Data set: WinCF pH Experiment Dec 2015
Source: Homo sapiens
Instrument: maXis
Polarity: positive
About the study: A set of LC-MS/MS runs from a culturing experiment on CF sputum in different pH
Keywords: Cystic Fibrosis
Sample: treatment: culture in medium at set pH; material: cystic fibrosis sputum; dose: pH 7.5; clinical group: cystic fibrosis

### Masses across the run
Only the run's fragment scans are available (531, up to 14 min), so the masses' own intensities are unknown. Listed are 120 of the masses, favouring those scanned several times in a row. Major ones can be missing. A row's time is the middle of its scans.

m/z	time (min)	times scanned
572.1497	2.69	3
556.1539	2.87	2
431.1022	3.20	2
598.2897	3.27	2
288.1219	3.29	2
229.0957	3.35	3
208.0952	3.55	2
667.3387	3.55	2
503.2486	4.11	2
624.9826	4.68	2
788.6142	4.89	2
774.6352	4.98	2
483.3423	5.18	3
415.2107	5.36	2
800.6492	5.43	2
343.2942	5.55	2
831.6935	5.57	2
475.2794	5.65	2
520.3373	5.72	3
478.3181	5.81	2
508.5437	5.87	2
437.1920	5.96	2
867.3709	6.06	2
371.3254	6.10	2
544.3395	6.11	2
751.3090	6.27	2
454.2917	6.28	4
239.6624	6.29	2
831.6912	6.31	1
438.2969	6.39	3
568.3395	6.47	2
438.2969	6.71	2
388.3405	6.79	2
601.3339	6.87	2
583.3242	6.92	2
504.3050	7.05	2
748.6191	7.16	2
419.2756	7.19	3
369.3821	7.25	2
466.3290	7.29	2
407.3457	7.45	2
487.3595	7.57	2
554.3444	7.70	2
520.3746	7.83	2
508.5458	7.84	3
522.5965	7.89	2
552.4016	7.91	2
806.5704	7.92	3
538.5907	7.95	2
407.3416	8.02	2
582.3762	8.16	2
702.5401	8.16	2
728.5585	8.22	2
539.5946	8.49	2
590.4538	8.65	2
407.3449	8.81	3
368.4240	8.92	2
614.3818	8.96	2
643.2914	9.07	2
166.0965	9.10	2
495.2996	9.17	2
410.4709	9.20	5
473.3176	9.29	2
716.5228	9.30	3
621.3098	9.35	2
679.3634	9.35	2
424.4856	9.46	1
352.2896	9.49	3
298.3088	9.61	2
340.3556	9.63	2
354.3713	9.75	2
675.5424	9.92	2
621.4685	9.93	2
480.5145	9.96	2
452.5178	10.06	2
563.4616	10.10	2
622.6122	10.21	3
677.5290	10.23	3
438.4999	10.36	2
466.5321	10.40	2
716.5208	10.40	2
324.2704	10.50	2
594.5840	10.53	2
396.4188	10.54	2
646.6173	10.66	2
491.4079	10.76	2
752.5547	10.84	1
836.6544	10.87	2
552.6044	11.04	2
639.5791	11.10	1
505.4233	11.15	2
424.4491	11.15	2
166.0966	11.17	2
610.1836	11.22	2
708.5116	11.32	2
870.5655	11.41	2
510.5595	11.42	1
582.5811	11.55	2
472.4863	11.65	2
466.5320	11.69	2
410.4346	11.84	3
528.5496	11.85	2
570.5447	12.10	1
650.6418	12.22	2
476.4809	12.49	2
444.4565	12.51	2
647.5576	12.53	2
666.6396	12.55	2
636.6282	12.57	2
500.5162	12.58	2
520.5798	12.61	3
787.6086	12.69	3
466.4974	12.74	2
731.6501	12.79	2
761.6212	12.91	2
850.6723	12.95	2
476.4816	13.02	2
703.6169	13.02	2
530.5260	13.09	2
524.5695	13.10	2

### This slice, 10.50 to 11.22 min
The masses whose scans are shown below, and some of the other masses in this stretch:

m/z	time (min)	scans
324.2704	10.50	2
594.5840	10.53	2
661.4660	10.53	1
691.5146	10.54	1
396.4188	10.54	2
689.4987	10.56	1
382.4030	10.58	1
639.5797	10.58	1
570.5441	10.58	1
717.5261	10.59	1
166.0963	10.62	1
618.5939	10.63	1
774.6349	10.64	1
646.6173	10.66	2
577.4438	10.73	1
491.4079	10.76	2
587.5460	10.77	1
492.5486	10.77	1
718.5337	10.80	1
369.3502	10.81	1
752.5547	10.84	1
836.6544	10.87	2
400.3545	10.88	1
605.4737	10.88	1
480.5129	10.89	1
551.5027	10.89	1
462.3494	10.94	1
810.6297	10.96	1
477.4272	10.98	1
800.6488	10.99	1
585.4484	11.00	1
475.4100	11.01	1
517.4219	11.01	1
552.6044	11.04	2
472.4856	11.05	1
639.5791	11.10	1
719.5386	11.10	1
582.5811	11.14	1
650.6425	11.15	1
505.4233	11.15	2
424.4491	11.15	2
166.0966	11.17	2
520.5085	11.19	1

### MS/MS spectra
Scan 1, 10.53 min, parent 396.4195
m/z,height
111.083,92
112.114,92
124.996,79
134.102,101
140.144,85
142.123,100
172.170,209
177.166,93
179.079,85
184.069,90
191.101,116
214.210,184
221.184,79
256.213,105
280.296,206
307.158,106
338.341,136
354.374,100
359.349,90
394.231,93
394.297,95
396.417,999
Tentative composition C26H54NO+. This scan alone may not settle the call.

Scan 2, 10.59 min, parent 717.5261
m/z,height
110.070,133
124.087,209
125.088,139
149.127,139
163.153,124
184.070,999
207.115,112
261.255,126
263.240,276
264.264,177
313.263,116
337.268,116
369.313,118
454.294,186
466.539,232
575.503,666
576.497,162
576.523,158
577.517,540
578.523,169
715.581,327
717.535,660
Fragments with one fitting formula: 149.127 C6H17N2O2+, 110.070 C5H8N3+.

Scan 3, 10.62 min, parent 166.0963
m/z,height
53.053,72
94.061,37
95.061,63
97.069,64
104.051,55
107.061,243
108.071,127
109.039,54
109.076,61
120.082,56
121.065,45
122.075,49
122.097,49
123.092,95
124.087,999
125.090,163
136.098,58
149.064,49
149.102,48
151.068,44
C8H12N3O+; most likely C8H11N3O as [M+H]+. No structure assigned. This scan alone may not settle the call.
Peaks: 95.061 C5H7N2+ (loss of C3H5NO); 107.061 C6H7N2+ (loss of C2H5NO); 109.039 C5H5N2O+ (loss of C3H7N); 123.092 C7H11N2+ (loss of HNCO); 124.087 C6H10N3+ (loss of C2H2O)

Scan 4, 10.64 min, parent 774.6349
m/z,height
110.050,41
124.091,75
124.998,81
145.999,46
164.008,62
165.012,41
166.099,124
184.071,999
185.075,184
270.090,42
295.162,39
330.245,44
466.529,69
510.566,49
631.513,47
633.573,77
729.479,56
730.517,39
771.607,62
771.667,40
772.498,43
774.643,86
Probably PC O-36:1, C44H88NO7P, as [M+H]+.
Peaks: 145.999 C4H5NO3P+; 774.643 C44H89NO7P+ precursor

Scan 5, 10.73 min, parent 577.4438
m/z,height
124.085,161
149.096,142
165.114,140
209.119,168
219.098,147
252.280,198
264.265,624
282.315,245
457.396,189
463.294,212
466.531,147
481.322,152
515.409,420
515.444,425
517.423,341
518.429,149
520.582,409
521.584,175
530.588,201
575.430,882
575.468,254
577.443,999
Tentative composition C35H61O6+. This scan alone may not settle the call.

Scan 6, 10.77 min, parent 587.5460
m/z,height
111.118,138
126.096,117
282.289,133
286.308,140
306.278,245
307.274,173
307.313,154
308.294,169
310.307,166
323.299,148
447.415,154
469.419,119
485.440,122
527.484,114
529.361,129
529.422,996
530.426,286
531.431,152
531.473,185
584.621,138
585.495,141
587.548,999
Unknown.

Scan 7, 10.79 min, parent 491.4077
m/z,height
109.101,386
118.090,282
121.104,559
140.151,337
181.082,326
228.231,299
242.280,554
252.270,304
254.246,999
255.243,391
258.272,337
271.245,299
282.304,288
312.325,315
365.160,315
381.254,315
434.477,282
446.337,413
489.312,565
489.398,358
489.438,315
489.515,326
Fragments with one fitting formula: 109.101 C8H13+.

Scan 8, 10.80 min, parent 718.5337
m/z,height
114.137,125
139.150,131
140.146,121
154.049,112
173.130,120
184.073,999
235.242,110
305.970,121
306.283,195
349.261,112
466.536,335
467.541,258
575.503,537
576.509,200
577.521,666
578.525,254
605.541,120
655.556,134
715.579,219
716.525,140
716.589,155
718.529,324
Ion formula C39H77NO8P+; adduct and structure open. Likely class: Glycerophospholipids.
Peaks: 154.049 C7H8NO3+; 235.242 C17H31+; 349.261 C21H35NO3+•; 575.503 C37H67O4+; 577.521 C37H69O4+ (loss of C2H8NO4P); 718.529 C39H77NO8P+ precursor

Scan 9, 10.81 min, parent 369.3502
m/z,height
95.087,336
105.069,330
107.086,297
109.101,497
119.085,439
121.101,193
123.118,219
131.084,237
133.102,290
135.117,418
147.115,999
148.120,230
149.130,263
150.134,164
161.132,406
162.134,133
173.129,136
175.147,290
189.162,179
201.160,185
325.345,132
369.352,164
Ion formula C27H45+; adduct and structure open.
Peaks: 105.069 C8H9+; 107.086 C8H11+; 109.101 C8H13+; 119.085 C9H11+; 121.101 C9H13+; 131.084 C10H11+; 133.102 C10H13+; 135.117 C10H15+; 147.115 C11H15+; 161.132 C12H17+; 175.147 C13H19+ (loss of C14H26); 189.162 C14H21+ (loss of C13H24); 369.352 C27H45+ precursor

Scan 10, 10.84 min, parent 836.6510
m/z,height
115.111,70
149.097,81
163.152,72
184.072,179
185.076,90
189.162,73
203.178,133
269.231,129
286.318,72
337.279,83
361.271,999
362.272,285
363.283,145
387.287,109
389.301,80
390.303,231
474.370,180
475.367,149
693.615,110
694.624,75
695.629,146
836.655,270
Tentative composition C49H91NO7P+.
Peaks: 115.111 C7H15O+; 189.162 C14H21+; 203.178 C15H23+; 361.271 C23H37O3+; 387.287 C25H39O3+; 389.301 C25H41O3+; 474.370 C26H53NO4P+; 694.624 C43H85NO3P+ (loss of C6H6O4); 695.629 C47H83O3+ (loss of C2H8NO4P); 836.655 C49H91NO7P+ precursor

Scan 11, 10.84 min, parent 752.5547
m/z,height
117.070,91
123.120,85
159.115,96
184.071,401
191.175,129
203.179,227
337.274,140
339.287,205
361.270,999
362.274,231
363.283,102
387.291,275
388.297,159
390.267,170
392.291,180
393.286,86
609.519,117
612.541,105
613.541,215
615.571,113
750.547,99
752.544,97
Ion formula C43H79NO7P+; adduct and structure open.
Peaks: 117.070 C9H9+; 203.179 C15H23+; 337.274 C21H37O3+; 339.287 C21H39O3+; 612.541 C37H75NO3P+ (loss of C6H4O4); 615.571 C41H75O3+ (loss of C2H4NO4P)

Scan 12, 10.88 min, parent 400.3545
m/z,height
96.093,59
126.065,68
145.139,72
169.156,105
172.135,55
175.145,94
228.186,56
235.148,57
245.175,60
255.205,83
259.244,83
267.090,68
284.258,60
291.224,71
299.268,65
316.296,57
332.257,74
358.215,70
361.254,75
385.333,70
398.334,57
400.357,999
Tentative composition C27H46NO+. This scan alone may not settle the call.

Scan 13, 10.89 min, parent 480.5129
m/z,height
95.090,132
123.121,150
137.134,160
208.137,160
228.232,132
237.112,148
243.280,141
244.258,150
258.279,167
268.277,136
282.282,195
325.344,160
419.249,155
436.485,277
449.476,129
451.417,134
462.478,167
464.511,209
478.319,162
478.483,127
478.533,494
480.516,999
Tentative composition C32H66NO+. This scan alone may not settle the call. Some main peaks are unassigned, so the spectrum may be mixed.

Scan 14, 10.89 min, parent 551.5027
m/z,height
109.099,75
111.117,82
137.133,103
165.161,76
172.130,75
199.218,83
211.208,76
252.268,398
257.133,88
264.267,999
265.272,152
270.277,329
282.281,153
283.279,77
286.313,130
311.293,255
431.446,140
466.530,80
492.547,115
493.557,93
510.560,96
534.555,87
Fragments with one fitting formula: 137.133 C10H17+, 111.117 C8H15+.

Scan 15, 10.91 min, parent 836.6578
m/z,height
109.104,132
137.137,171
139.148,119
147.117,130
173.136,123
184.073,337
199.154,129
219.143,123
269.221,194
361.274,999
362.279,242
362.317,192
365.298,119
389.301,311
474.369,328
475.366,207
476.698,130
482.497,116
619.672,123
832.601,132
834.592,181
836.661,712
Fragments with one fitting formula: 147.117 C11H15+, 139.148 C10H19+.

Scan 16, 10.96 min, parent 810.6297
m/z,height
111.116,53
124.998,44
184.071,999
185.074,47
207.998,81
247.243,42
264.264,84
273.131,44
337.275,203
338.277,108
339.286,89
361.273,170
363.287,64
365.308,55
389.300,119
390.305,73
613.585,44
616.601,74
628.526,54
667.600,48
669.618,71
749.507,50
Tentative composition C47H89NO7P+.
Peaks: 111.116 C8H15+; 124.998 C2H6O4P+; 339.286 C21H39O3+; 361.273 C23H37O3+; 363.287 C23H39O3+; 616.601 C41H78NO2+ (loss of C6H11O5P); 628.526 C40H70NO4+; 667.600 C45H79O3+; 669.618 C45H81O3+ (loss of C2H8NO4P)

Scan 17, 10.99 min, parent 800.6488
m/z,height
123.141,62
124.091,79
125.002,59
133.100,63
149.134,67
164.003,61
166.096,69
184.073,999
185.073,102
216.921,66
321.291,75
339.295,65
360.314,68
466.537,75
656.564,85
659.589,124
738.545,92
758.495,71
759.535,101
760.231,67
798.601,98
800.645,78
[M+H]+ of PC O-38:2, C46H90NO7P (rule-based lipid annotation).
Peaks: 133.100 C10H13+; 800.645 C46H91NO7P+ precursor

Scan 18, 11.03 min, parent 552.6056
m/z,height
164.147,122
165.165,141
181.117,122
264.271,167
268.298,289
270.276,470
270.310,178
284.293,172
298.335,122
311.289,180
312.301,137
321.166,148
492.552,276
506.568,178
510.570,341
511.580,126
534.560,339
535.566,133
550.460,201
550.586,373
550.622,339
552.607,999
Tentative composition C37H78NO+. Some main peaks are unassigned, so the spectrum may be mixed.

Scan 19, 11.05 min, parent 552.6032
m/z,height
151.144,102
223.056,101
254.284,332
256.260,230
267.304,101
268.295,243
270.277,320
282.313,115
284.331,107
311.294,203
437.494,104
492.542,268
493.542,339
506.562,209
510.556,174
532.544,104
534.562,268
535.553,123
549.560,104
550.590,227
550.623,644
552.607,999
Tentative composition C37H78NO+. This scan alone may not settle the call.

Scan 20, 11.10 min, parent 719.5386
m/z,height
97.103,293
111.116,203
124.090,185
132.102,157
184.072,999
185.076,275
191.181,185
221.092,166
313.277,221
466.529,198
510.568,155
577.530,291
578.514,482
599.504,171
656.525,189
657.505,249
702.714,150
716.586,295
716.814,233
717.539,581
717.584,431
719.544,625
Fragments with one fitting formula: 111.116 C8H15+.

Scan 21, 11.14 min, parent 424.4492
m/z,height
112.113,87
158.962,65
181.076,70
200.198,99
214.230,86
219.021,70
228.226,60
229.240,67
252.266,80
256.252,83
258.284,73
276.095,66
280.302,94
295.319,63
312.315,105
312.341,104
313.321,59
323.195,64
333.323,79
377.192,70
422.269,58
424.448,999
Tentative composition C28H58NO+. This scan alone may not settle the call.

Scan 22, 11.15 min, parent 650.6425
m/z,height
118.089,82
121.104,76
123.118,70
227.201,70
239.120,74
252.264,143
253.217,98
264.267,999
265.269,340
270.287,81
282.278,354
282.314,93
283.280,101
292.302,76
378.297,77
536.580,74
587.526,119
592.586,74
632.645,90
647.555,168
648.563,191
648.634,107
ceramide; Cer 18:1;O2/24:0; C42H83NO3; [M+H]+.
Peaks: 227.201 C14H27O2+; 253.217 C16H29O2+; 264.267 C18H34N+; 282.278 C18H36NO+; 282.314 C19H40N+

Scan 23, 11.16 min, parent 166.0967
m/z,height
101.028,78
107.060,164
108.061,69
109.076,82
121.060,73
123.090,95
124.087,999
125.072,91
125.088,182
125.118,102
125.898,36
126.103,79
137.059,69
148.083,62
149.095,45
C8H12N3O+; most likely C8H11N3O as [M+H]+. No structure assigned. This scan alone may not settle the call.
Structure candidates for C8H11N3O [M+H]+, most likely first: CC(=O)Nc1ccc(C)c(N)n1 (in silico) (6%); CC(=O)Nc1nc(N)ccc1C (in silico) (5%); CC(=O)Nc1cc(C)cc(N)n1 (in silico) (3%); not listed (86%)
Peaks: 107.060 C6H7N2+ (loss of C2H5NO); 109.076 C6H9N2+ (loss of C2H3NO); 124.087 C6H10N3+ (loss of C2H2O)

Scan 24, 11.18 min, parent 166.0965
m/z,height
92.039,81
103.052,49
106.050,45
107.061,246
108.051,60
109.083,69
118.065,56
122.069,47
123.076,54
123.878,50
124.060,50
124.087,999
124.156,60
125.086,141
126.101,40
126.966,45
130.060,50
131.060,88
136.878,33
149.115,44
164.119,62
C8H12N3O+; most likely C8H11N3O as [M+H]+. No structure assigned. This scan alone may not settle the call.
Peaks: 124.087 C6H10N3+ (loss of C2H2O); 131.060 C8H7N2+ (loss of H2O + NH3)

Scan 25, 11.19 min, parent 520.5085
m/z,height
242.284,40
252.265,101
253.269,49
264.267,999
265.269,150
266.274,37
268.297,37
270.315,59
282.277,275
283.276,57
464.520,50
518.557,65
Fragments are those of a ceramide. Mass fits Cer 18:1;O2/16:0, C34H67NO3, as [M+H-H2O]+. Double-bond positions are not determined.
Peaks: 264.267 C18H34N+; 270.315 C18H40N+; 282.277 C18H36NO+; 464.520 C32H66N+ (loss of C2O2)

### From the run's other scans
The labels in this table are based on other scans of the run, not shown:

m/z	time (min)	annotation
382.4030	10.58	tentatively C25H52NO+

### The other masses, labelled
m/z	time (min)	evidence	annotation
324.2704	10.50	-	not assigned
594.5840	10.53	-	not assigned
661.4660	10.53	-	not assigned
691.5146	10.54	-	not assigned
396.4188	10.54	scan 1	tentatively C26H54NO+
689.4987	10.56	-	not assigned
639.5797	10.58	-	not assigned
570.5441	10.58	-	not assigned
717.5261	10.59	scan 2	not assigned
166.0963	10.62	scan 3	probably C8H11N3O [M+H]+
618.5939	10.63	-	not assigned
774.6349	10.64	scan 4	likely PC O-36:1, C44H88NO7P [M+H]+
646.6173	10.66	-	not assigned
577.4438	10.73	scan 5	tentatively C35H61O6+
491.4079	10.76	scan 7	not assigned
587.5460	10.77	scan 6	not assigned
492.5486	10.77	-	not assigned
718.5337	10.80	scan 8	C39H77NO8P+
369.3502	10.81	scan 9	C27H45+
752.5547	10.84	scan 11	C43H79NO7P+
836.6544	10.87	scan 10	tentatively C49H91NO7P+
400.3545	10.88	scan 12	tentatively C27H46NO+
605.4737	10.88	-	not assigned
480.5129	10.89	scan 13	tentatively C32H66NO+ (the spectrum may be mixed)
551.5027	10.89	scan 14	not assigned
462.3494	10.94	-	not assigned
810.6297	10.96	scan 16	tentatively C47H89NO7P+
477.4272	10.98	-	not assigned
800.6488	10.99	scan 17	PC O-38:2, C46H90NO7P [M+H]+
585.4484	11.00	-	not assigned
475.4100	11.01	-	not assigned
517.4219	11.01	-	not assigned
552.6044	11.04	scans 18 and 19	tentatively C37H78NO+ (the spectrum may be mixed)
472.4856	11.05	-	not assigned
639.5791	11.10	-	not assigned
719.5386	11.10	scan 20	not assigned
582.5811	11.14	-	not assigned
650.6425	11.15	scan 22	Cer 18:1;O2/24:0, C42H83NO3 [M+H]+
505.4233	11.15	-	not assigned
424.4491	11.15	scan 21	tentatively C28H58NO+
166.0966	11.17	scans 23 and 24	probably C8H11N3O [M+H]+
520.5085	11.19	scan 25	Cer 18:1;O2/16:0, C34H67NO3 [M+H-H2O]+